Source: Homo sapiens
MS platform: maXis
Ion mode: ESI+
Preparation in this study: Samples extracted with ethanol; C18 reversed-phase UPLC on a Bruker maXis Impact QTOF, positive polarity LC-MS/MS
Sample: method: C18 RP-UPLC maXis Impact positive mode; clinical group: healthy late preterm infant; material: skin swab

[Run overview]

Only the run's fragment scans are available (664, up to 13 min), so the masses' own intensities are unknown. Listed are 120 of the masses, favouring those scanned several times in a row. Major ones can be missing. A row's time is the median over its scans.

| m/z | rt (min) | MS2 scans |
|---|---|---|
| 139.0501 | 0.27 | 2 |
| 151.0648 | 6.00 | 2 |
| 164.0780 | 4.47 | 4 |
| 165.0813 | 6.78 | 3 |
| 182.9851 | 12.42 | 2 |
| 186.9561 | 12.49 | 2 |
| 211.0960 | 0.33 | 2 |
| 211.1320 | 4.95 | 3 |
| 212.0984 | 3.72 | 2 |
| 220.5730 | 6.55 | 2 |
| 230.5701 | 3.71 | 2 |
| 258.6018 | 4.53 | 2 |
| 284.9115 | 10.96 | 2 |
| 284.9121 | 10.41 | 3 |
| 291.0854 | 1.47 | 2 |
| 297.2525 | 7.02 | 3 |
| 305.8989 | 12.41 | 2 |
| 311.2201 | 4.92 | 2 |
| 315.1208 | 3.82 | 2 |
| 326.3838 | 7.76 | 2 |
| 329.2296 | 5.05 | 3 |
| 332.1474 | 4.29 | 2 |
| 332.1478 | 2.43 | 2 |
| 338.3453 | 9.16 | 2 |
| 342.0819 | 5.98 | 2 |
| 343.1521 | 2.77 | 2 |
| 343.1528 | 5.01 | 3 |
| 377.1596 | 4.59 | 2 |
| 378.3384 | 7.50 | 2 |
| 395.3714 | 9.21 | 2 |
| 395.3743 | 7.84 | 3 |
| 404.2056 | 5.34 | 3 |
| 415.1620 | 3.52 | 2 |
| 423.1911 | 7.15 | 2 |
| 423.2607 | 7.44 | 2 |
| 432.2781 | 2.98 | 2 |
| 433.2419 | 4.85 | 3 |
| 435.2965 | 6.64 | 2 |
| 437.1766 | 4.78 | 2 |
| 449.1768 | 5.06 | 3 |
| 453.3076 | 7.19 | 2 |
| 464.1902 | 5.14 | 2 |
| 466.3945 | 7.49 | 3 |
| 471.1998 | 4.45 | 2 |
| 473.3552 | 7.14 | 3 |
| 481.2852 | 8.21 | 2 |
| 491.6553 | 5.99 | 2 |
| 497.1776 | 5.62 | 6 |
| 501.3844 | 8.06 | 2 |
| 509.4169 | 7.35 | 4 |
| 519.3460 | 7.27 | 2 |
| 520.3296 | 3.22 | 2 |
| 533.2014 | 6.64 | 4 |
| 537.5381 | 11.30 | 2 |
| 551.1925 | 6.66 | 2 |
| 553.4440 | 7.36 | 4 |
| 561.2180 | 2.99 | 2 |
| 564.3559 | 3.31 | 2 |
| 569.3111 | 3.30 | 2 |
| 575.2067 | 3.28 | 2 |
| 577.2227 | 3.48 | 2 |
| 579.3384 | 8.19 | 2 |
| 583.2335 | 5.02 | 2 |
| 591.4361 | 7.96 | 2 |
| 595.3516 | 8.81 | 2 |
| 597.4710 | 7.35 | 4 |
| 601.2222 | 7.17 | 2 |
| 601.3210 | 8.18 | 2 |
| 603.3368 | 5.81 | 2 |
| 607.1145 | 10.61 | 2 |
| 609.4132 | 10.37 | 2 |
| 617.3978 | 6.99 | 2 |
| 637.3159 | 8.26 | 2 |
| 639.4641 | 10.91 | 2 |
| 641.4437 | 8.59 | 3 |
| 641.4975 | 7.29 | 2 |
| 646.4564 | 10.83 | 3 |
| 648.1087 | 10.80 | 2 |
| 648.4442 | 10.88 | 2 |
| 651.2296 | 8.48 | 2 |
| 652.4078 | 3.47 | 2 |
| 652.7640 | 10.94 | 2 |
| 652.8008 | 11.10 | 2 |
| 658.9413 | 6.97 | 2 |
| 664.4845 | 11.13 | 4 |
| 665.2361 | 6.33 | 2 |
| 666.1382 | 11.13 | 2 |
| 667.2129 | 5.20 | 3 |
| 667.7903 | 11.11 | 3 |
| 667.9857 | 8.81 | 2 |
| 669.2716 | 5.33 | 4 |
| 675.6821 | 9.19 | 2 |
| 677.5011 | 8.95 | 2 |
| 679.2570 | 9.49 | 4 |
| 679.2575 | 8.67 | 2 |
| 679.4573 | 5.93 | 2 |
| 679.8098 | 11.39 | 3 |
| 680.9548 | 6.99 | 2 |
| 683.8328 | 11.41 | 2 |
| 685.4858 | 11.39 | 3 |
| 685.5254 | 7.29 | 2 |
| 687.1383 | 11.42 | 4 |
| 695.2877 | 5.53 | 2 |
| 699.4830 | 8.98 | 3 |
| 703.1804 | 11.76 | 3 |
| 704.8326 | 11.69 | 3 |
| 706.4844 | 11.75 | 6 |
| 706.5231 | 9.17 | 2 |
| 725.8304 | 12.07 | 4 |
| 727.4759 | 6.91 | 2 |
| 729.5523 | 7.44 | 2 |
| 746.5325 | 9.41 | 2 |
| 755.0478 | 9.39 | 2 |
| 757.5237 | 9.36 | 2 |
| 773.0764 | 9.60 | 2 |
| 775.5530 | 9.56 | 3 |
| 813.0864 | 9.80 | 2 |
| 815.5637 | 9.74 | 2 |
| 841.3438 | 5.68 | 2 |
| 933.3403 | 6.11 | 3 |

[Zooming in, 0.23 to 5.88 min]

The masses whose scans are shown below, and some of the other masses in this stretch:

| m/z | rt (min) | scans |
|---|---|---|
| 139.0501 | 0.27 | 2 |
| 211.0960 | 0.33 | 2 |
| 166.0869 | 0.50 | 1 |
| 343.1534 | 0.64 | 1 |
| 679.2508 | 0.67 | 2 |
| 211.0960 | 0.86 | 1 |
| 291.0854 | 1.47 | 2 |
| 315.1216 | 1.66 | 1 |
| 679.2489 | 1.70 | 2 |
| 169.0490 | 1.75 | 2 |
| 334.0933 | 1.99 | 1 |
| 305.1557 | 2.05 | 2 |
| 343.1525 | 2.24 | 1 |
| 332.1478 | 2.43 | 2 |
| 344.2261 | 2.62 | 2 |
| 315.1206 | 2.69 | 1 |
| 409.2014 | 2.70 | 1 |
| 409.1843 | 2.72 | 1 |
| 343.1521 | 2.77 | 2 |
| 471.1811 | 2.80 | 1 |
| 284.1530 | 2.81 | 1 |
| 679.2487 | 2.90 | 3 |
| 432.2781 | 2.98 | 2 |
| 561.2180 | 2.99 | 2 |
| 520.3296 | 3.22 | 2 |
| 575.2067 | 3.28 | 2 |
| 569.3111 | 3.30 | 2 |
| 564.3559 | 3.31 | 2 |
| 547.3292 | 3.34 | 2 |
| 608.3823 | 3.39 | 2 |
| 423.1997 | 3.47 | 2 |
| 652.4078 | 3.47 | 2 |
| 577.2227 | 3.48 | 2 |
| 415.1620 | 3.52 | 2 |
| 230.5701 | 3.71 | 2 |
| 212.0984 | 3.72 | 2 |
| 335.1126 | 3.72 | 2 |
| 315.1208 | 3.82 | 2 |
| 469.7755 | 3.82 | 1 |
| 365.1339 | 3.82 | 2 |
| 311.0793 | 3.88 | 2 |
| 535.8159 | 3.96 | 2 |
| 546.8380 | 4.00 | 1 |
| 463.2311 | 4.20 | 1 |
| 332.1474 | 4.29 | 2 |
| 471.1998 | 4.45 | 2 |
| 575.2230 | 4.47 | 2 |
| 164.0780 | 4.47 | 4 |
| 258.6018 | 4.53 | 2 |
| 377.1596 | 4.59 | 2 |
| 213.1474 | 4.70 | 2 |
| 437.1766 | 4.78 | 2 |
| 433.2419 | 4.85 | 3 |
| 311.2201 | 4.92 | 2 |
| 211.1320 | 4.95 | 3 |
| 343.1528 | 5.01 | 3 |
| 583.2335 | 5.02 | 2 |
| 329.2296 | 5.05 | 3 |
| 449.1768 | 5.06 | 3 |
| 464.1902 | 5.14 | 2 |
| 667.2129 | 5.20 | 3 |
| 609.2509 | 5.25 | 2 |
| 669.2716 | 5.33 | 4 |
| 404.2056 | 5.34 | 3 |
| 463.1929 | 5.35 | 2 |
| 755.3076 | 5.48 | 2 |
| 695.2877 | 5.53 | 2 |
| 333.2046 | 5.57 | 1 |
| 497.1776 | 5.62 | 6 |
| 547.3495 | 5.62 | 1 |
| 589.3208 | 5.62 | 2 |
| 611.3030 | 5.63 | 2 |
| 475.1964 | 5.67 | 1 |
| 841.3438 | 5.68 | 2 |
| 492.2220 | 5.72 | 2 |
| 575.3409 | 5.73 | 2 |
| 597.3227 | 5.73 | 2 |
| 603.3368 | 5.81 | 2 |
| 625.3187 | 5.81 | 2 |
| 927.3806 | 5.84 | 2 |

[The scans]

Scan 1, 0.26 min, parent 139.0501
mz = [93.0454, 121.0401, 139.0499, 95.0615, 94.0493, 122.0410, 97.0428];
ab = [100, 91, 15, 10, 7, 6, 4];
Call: [M+H]+ of Urocanic acid (C6H6N2O2); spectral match. C(=CC(=O)O)c1c[nH]cn1 No standard was run, so an isomer is possible.
Peaks: 93.0454 C5H5N2+ (loss of CH2O2) | 95.0615 C5H7N2+ (loss of CO2) | 121.0401 C6H5N2O+ (loss of H2O) | 139.0499 C6H7N2O2+ precursor

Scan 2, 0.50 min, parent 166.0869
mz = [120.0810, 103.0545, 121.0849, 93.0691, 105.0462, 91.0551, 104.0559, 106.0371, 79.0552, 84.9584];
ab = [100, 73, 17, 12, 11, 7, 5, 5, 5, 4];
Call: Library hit: Phenylalanine; C9H11NO2; [M+H]+; NC(Cc1ccccc1)C(=O)O. Stereochemistry is not determined.
Peaks: 79.0552 C6H7+ (piece *c1ccccc1) | 91.0551 C7H7+ benzyl/tropylium | 93.0691 C7H9+ (piece *Cc1ccccc1) | 103.0545 C8H7+ (loss of CH5NO2) | 120.0810 C8H10N+ phenylalanine immonium

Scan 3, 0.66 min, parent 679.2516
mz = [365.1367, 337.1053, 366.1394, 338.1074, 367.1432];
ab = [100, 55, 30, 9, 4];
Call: Tentative formulas, best first: C40H39O10+ 0.14. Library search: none.

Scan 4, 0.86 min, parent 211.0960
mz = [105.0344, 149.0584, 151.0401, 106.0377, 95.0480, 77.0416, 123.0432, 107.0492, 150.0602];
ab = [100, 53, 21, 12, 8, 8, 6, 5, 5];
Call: Likely 2-(2-Hydroxyethoxy)ethyl benzoate, O=C(OCCOCCO)c1ccccc1 (C11H14O4, [M+H]+). (p = 0.74).
Structure candidates for C11H14O4 [M+H]+, most likely first: 2-(2-Hydroxyethoxy)ethyl benzoate, O=C(OCCOCCO)c1ccccc1, p=0.74 | none of these, p=0.26
Peaks: 95.0480 C6H7O+ | 105.0344 C7H5O+ benzoyl | 107.0492 C7H7O+ (piece *C(=O)c1ccccc1) | 123.0432 C7H7O2+ (piece *OC(=O)c1ccccc1) | 149.0584 C9H9O2+ (piece *CCOC(=O)c1ccccc1) | 151.0401 C8H7O3+ (loss of C3H8O)

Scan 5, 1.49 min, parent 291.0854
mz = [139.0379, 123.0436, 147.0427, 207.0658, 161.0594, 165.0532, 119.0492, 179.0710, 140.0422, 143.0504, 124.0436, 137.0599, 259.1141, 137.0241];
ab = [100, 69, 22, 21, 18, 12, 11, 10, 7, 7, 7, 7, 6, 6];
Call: [M+H]+, C15H14O6, Oc1cc(O)c2c(c1)OC(c1ccc(O)c(O)c1)C(O)C2, epicatechin [level 2] The spectrum does not separate it from 3`,4,4`,5,7-Pentahydroxyflavan (Oc1cc(O)c2c(c1)OC(c1ccc(O)c(O)c1)CC2O). Belongs to Phenylpropanoids and polyketides / Flavonoids.
Peaks: 119.0492 C8H7O+ | 123.0436 C7H7O2+ | 137.0241 C7H5O3+ | 139.0379 C7H7O3+ | 143.0504 C10H7O+ | 147.0427 C9H7O2+ | 161.0594 C10H9O2+ | 165.0532 C9H9O3+ | 179.0710 C10H11O3+ | 207.0658 C11H11O4+ (loss of C4H4O2)

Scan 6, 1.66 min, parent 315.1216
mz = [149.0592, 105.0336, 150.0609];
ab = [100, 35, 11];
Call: Likely Diethylene glycol dibenzoate, O=C(OCCOCCOC(=O)c1ccccc1)c1ccccc1 (C18H18O5, [M+H]+). A better scan would help confirm this. (p = 0.80).
Structure candidates for C18H18O5 [M+H]+, most likely first: Diethylene glycol dibenzoate, O=C(OCCOCCOC(=O)c1ccccc1)c1ccccc1, p=0.80 | none of these, p=0.20
Peaks: 105.0336 C7H5O+ benzoyl | 149.0592 C9H9O2+ (piece *CCOC(=O)c1ccccc1)

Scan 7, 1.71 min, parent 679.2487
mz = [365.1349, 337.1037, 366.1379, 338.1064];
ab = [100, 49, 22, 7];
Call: Tentative formulas, best first: C29H43O18+ 0.16. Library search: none.

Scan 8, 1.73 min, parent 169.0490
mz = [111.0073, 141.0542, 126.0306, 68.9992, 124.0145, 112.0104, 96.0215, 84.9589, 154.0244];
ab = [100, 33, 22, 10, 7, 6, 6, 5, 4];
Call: [M+H]+ of C8H8O4; best candidate, uncertain: 2,6-Dimethoxyquinone, COC1=CC(=O)C=C(OC)C1=O. (p = 0.60).
Structure candidates for C8H8O4 [M+H]+, most likely first: 2,6-Dimethoxyquinone, COC1=CC(=O)C=C(OC)C1=O, p=0.60 | 2,5-Dimethoxy-1,4-benzoquinone, COC1=CC(=O)C(OC)=CC1=O, p=0.14 | 4,5-dimethoxycyclohexa-3,5-diene-1,2-dione, COC1=CC(=O)C(=O)C=C1OC, p=0.05 | 3,5-dimethoxycyclohexa-3,5-diene-1,2-dione, COC1=CC(=O)C(=O)C(OC)=C1, p=0.04 | none of these, p=0.17
Peaks: 111.0073 C5H3O3+ (loss of C3H6O) | 141.0542 C7H9O3+ (loss of CO)

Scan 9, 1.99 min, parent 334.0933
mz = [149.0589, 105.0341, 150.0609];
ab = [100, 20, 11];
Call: Formula: undetermined. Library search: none.

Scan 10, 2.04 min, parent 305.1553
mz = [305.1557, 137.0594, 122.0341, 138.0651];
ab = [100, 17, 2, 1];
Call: Likely Hexaethylene glycol, OCCOCCOCCOCCOCCOCCO (C12H26O7, [M+Na]+). This ion alone may not settle the call. (p = 0.76).
Peaks: 137.0594 C8H9O2+ | 305.1557 C12H26NaO7+ precursor

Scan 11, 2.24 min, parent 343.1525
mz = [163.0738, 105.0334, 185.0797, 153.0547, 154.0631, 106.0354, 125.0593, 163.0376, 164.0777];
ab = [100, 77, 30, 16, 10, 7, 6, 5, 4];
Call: C20H23O5+; most likely C20H22O5 as [M+H]+. No structure assigned. (p = 0.83).
Peaks: 105.0334 C7H5O+ | 125.0593 C7H9O2+ | 153.0547 C8H9O3+ | 163.0376 C9H7O3+ | 163.0738 C10H11O2+ | 185.0797 C9H13O4+

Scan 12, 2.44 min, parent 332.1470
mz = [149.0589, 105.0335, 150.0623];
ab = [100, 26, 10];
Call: Diethylene glycol dibenzoate, O=C(OCCOCCOC(=O)c1ccccc1)c1ccccc1; C18H18O5, [M+NH4]+. No standard was run. (p = 0.97). Class: Benzene and substituted derivatives.
Structure candidates for C18H18O5 [M+NH4]+, most likely first: Diethylene glycol dibenzoate, O=C(OCCOCCOC(=O)c1ccccc1)c1ccccc1, p=0.97 | none of these, p=0.03
Peaks: 105.0335 C7H5O+ benzoyl | 149.0589 C9H9O2+ (piece *CCOC(=O)c1ccccc1)

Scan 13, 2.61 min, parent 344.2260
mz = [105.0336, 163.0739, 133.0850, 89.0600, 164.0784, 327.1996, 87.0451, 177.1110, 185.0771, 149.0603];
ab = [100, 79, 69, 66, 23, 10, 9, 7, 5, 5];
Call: Likely heptaethylene glycol, OCCOCCOCCOCCOCCOCCOCCO (C14H30O8, [M+NH4]+). (p = 0.89). Class: Organooxygen compounds.
Structure candidates for C14H30O8 [M+NH4]+, most likely first: heptaethylene glycol, OCCOCCOCCOCCOCCOCCOCCO, p=0.89 | none of these, p=0.11
Peaks: 87.0451 C4H7O2+ | 89.0600 C4H9O2+ (piece *CCOCCO) | 105.0336 C7H5O+ | 133.0850 C6H13O3+ (piece *CCOCCOCCO) | 149.0603 C9H9O2+ | 163.0739 C10H11O2+ | 177.1110 C8H17O4+ (piece *CCOCCOCCOCCO) | 327.1996 C14H31O8+ (loss of NH3)

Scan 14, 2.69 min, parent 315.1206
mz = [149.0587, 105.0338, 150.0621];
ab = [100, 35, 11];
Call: Likely Diethylene glycol dibenzoate, O=C(OCCOCCOC(=O)c1ccccc1)c1ccccc1 (C18H18O5, [M+H]+). A better scan would help confirm this. (p = 0.80).
Structure candidates for C18H18O5 [M+H]+, most likely first: Diethylene glycol dibenzoate, O=C(OCCOCCOC(=O)c1ccccc1)c1ccccc1, p=0.80 | none of these, p=0.20
Peaks: 105.0338 C7H5O+ benzoyl | 149.0587 C9H9O2+ (piece *CCOC(=O)c1ccccc1)

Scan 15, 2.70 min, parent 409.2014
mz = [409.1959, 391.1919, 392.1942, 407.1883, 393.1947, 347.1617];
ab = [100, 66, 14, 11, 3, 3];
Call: Level 4: C25H29O5+.
Peaks: 347.1617 C23H23O3+ (loss of C2H6O2) | 391.1919 C25H27O4+ (loss of H2O) | 409.1959 C25H29O5+ precursor

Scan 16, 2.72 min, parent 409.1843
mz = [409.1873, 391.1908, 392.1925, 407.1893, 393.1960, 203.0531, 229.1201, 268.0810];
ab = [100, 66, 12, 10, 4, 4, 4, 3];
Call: Tentative composition C19H30NaO8+. A better scan would help confirm this.

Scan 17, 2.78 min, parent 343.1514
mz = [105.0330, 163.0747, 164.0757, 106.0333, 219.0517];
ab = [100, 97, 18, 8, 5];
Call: [M+H]+ of C20H22O5; best candidate, uncertain: Di(propylene glycol) dibenzoate, CC(COCC(C)OC(=O)c1ccccc1)OC(=O)c1ccccc1. (p = 0.61). Class: Benzene and substituted derivatives.
Structure candidates for C20H22O5 [M+H]+, most likely first: Di(propylene glycol) dibenzoate, CC(COCC(C)OC(=O)c1ccccc1)OC(=O)c1ccccc1, p=0.61 | 2-(2-benzoyloxypropoxy)propyl benzoate, CC(COC(=O)c1ccccc1)OCC(C)OC(=O)c1ccccc1, p=0.11 | 3-(3-benzoyloxypropoxy)propyl benzoate, O=C(OCCCOCCCOC(=O)c1ccccc1)c1ccccc1, p=0.10 | 2-(1-benzoyloxypropan-2-yloxy)propyl benzoate, CC(COC(=O)c1ccccc1)OC(C)COC(=O)c1ccccc1, p=0.09 | none of these, p=0.09
Peaks: 105.0330 C7H5O+ | 163.0747 C10H11O2+

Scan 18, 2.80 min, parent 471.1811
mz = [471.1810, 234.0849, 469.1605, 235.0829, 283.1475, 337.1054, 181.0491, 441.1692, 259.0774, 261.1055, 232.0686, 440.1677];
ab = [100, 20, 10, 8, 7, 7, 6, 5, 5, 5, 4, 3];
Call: C20H32NaO11+; most likely C20H32O11 as [M+Na]+. No structure assigned. A better scan would help confirm this. (p = 0.87).
Structure candidates for C20H32O11 [M+Na]+, most likely first: COc1cc(OC(CO)COC2OC(CO)C(O)C(O)C2O)c(OC)cc1CCCO, p=0.23 | COc1cc(CCCO)cc(OC)c1OC(CO)COC1OC(CO)C(O)C(O)C1O (in silico), p=0.10 | none of these, p=0.67
Peaks: 181.0491 C9H9O4+ | 235.0829 C9H15O7+ | 283.1475 C13H24NaO5+ | 441.1692 C19H30NaO10+ (loss of CH2O) | 471.1810 C20H32NaO11+ precursor

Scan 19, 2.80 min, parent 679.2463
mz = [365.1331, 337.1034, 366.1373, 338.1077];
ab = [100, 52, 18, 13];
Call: Tentative formulas, best first: C29H43O18+ 0.35. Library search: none.

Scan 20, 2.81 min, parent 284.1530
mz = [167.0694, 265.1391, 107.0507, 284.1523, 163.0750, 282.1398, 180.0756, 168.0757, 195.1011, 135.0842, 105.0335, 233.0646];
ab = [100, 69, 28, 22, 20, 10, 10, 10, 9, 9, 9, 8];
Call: Tentative composition C13H24NaO5+. What was isolated is the M+1 isotope of that ion. (p = 0.61)

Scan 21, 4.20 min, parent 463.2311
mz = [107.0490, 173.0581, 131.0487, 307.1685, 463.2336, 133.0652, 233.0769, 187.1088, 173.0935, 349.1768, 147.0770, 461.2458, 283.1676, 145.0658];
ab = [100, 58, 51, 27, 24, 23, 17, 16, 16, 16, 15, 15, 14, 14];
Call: [M+H]+ of C25H34O8. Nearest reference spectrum 2-[1,7-bis(4-hydroxyphenyl)heptan-3-yloxy]-6-(hydroxymethyl)oxane-3,4,5-triol, OCC1OC(OC(CCCCc2ccc(O)cc2)CCc2ccc(O)cc2)C(O)C(O)C1O; the fit is partial, so an isomer is as likely. Compound class: Phenylpropanoids and polyketides > Diarylheptanoids.
Peaks: 107.0490 C7H7O+ | 131.0487 C9H7O+ | 133.0652 C9H9O+ | 145.0658 C10H9O+ | 173.0581 C11H9O2+ | 283.1676 C19H23O2+ | 349.1768 C23H25O3+ | 463.2336 C25H35O8+ precursor

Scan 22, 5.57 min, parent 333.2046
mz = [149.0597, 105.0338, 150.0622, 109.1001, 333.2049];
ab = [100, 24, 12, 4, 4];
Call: Tentative composition C20H29O4+. A better scan would help confirm this. (p = 0.80).
Peaks: 105.0338 C7H5O+ | 109.1001 C8H13+ | 149.0597 C9H9O2+ | 333.2049 C20H29O4+ precursor

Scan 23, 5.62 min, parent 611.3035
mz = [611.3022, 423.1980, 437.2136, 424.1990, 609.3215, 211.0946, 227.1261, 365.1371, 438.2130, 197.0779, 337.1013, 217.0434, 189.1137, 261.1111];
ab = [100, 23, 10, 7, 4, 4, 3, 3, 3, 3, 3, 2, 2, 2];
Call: Tentative composition C29H48NaO12+.
Peaks: 189.1137 C9H17O4+ | 365.1371 C13H26NaO10+ | 611.3022 C29H48NaO12+ precursor

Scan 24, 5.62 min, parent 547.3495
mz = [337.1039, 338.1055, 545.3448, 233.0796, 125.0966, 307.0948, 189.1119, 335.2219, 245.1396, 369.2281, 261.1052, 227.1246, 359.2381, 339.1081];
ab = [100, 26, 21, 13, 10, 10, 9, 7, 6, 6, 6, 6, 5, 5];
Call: Tentative composition C28H51O10+. A better scan would help confirm this. Some main peaks are unassigned, so the spectrum may be mixed.

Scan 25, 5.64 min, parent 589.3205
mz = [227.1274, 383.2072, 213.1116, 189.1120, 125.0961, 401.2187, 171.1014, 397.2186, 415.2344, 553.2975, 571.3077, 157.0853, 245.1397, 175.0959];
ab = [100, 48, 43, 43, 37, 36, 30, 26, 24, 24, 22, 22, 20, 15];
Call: Tentative composition C29H49O12+.
Peaks: 125.0961 C8H13O+ | 157.0853 C8H13O3+ | 171.1014 C9H15O3+ | 175.0959 C8H15O4+ | 189.1120 C9H17O4+ | 213.1116 C11H17O4+ | 227.1274 C12H19O4+ | 245.1397 C12H21O5+ | 383.2072 C20H31O7+ | 397.2186 C21H33O7+ | 401.2187 C20H33O8+ | 415.2344 C21H35O8+ | 553.2975 C29H45O10+ (loss of 2 H2O) | 571.3077 C29H47O11+ (loss of H2O)

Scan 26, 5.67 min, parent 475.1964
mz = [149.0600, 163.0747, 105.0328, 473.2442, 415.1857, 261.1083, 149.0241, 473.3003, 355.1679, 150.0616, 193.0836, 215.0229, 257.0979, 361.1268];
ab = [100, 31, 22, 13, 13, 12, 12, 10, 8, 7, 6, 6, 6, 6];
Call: C25H31O9+; most likely C25H30O9 as [M+H]+. No structure assigned. (p = 0.86). Class: Benzene and substituted derivatives. This ion alone may not settle the call.
Peaks: 105.0328 C7H5O+ | 149.0241 C8H5O3+ | 149.0600 C9H9O2+ | 163.0747 C10H11O2+ | 193.0836 C11H13O3+ | 257.0979 C19H13O+ | 361.1268 C19H21O7+

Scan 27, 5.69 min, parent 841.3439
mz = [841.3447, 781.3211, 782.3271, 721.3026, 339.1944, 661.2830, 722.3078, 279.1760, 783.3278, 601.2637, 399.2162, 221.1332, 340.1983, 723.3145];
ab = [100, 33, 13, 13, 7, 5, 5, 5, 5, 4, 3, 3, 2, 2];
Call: Neutral losses: C2H4O2 to 781.3211, C6H12O6 to 661.2830. Formula: undetermined. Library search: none.

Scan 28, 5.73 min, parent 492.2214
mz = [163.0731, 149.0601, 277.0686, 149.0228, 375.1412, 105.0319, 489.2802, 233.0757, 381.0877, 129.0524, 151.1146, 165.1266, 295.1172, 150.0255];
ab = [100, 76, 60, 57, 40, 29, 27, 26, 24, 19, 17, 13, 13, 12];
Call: Appears at about the same time as scan 26, and together they fit one molecule, C25H30O9, as [M+H]+ there and [M+NH4]+ here. The ion is then C25H34NO9+.
Peaks: 105.0319 C7H5O+ | 129.0524 C6H9O3+ | 149.0228 C8H5O3+ | 149.0601 C9H9O2+ | 163.0731 C10H11O2+ | 165.1266 C11H17O+ | 277.0686 C14H13O6+ | 295.1172 C15H19O6+ | 375.1412 C20H23O7+

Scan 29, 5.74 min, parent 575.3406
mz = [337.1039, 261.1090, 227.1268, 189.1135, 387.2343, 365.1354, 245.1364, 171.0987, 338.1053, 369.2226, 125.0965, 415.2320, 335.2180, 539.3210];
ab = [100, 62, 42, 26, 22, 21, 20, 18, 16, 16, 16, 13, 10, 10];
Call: Tentative composition C29H51O11+. (p = 0.72).
Peaks: 125.0965 C8H13O+ | 189.1135 C9H17O4+ | 227.1268 C12H19O4+ | 245.1364 C12H21O5+ | 261.1090 C15H17O4+ | 335.2180 C20H31O4+ | 369.2226 C20H33O6+ | 387.2343 C20H35O7+ | 415.2320 C21H35O8+ | 539.3210 C29H47O9+ (loss of 2 H2O)

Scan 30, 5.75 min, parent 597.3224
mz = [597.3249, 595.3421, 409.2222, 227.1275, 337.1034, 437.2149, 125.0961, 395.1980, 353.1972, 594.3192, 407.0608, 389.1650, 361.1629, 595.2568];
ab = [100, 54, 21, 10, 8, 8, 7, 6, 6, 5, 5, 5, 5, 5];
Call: The ion is C29H50NaO11+. A better scan would help confirm this.

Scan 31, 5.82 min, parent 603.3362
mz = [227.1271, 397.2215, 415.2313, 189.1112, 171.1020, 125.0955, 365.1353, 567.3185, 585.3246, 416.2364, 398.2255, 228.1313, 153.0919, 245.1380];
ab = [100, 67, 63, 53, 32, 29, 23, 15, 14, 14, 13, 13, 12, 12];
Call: Tentative composition C30H51O12+.
Peaks: 125.0955 C8H13O+ | 153.0919 C9H13O2+ | 171.1020 C9H15O3+ | 189.1112 C9H17O4+ | 227.1271 C12H19O4+ | 245.1380 C12H21O5+ | 397.2215 C21H33O7+ | 415.2313 C21H35O8+ | 567.3185 C30H47O10+ (loss of 2 H2O) | 585.3246 C30H49O11+ (loss of H2O)

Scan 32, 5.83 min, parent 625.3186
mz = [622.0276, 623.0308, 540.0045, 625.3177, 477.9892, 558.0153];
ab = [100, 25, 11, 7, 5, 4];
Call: Tentative composition C30H50NaO12+. A better scan would help confirm this. Some main peaks are unassigned, so the spectrum may be mixed.

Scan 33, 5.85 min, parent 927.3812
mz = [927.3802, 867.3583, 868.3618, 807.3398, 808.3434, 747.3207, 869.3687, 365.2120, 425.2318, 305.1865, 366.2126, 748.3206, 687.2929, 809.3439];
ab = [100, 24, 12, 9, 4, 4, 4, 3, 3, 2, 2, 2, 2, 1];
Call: Neutral losses: C2H4O2 to 867.3583, C6H12O6 to 747.3207. Formula: undetermined. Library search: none.

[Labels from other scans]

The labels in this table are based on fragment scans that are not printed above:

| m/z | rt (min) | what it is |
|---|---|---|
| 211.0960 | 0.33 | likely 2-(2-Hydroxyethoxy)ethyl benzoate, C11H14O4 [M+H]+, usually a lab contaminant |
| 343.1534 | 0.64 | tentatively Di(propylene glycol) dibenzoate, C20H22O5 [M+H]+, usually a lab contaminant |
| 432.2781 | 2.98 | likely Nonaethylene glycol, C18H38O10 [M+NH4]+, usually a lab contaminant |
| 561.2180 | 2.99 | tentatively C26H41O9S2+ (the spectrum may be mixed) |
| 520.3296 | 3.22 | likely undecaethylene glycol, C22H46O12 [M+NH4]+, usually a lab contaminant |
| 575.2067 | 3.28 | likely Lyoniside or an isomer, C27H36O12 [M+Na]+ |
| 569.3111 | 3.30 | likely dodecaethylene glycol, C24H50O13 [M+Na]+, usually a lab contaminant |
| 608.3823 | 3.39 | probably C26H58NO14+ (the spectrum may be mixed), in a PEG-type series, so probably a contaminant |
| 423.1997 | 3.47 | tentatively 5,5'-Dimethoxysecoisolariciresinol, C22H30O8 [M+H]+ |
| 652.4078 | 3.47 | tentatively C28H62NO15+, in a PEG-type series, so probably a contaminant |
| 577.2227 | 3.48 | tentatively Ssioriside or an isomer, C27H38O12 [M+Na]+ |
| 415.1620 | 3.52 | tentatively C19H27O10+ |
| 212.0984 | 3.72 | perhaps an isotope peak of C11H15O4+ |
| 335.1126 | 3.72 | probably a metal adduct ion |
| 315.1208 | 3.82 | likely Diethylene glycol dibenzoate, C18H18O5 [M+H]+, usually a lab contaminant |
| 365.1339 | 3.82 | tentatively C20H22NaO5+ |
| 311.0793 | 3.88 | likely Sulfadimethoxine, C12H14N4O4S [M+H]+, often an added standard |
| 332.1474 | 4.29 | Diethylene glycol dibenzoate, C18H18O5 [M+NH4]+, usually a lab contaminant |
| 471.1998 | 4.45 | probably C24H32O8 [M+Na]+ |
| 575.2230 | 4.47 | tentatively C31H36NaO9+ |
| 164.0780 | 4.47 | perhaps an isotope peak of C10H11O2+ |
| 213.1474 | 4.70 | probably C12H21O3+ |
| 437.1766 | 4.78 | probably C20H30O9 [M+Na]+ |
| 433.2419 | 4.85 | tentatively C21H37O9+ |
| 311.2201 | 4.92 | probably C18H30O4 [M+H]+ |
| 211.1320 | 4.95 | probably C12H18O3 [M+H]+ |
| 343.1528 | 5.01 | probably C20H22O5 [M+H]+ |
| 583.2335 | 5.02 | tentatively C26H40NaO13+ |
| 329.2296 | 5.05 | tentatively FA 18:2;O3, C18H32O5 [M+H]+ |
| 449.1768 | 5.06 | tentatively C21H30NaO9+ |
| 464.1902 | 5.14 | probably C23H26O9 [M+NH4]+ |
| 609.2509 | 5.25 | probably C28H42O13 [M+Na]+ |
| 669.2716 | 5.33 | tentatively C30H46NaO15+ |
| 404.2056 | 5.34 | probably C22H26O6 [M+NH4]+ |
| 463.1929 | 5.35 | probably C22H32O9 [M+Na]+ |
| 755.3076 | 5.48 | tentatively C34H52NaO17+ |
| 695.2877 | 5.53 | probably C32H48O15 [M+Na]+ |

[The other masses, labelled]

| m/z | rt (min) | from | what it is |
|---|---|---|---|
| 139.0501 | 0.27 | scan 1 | putatively Urocanic acid, C6H6N2O2 [M+H]+ |
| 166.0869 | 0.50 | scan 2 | putatively Phenylalanine, C9H11NO2 [M+H]+ |
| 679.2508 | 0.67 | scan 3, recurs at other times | unknown (perhaps background, or a peak's tail) |
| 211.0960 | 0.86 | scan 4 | likely 2-(2-Hydroxyethoxy)ethyl benzoate, C11H14O4 [M+H]+, usually a lab contaminant |
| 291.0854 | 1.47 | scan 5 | putatively epicatechin or an isomer, C15H14O6 [M+H]+ |
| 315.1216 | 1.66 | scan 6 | likely Diethylene glycol dibenzoate, C18H18O5 [M+H]+, usually a lab contaminant |
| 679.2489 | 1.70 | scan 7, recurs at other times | unknown (perhaps background, or a peak's tail) |
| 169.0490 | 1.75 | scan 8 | tentatively 2,6-Dimethoxyquinone, C8H8O4 [M+H]+ |
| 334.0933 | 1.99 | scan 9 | unknown |
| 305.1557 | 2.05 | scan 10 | likely Hexaethylene glycol, C12H26O7 [M+Na]+, usually a lab contaminant |
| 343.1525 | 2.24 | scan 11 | probably C20H22O5 [M+H]+ |
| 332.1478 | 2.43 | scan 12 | Diethylene glycol dibenzoate, C18H18O5 [M+NH4]+, usually a lab contaminant |
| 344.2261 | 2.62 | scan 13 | likely heptaethylene glycol, C14H30O8 [M+NH4]+, usually a lab contaminant |
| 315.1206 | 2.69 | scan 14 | likely Diethylene glycol dibenzoate, C18H18O5 [M+H]+, usually a lab contaminant |
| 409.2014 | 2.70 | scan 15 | C25H29O5+ |
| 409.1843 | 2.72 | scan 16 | tentatively C19H30NaO8+ |
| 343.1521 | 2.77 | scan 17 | tentatively Di(propylene glycol) dibenzoate, C20H22O5 [M+H]+, usually a lab contaminant |
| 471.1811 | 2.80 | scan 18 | probably C20H32O11 [M+Na]+ |
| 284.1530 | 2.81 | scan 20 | perhaps an isotope peak of C13H24NaO5+ |
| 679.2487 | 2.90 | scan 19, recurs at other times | unknown (perhaps background, or a peak's tail) |
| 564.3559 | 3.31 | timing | probably [M+NH4]+ of the molecule that gives 569.3111 (likely dodecaethylene glycol), usually a lab contaminant |
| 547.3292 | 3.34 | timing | probably [M+H]+ of the molecule that gives 569.3111 (likely dodecaethylene glycol), usually a lab contaminant |
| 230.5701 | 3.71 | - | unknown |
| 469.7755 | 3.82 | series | likely an ethoxylated polymer, in a series with steps of C2H4O |
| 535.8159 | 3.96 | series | likely an ethoxylated polymer, in a series with steps of C2H4O |
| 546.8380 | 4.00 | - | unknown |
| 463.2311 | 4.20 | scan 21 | tentatively 2-[1,7-bis(4-hydroxyphenyl)heptan-3-yloxy]-6-(hydroxymethyl)oxane-3,4,5-triol or an isomer, C25H34O8 [M+H]+ |
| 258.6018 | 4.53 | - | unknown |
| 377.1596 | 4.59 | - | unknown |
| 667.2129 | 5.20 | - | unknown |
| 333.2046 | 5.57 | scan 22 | tentatively C20H29O4+ |
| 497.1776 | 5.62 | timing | probably [M+Na]+ of the molecule that gives 475.1964 (C25H30O9) |
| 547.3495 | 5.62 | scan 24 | tentatively C28H51O10+ (the spectrum may be mixed) |
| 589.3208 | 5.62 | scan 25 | tentatively C29H49O12+ |
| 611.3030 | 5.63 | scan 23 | tentatively C29H48NaO12+ |
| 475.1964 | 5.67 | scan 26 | probably C25H30O9 [M+H]+ |
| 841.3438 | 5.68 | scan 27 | unknown |
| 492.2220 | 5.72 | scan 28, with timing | probably [M+NH4]+ of the molecule that gives 475.1964 (C25H30O9) |
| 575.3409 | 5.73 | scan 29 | tentatively C29H51O11+ |
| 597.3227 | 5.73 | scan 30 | probably C29H50NaO11+ |
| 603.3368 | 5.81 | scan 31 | tentatively C30H51O12+ |
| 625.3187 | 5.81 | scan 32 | tentatively C30H50NaO12+ (the spectrum may be mixed) |
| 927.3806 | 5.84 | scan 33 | unknown |

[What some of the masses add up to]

- At 3.30 min, 3 masses probably come from one molecule, likely dodecaethylene glycol (C24H50O13), usually a lab contaminant: 569.3111 [M+Na]+, 547.3292 [M+H]+ and 564.3559 [M+NH4]+.
- At 5.67 min, 3 masses probably come from one molecule, C25H30O9: 475.1964 [M+H]+, 497.1776 [M+Na]+ and 492.2220 [M+NH4]+.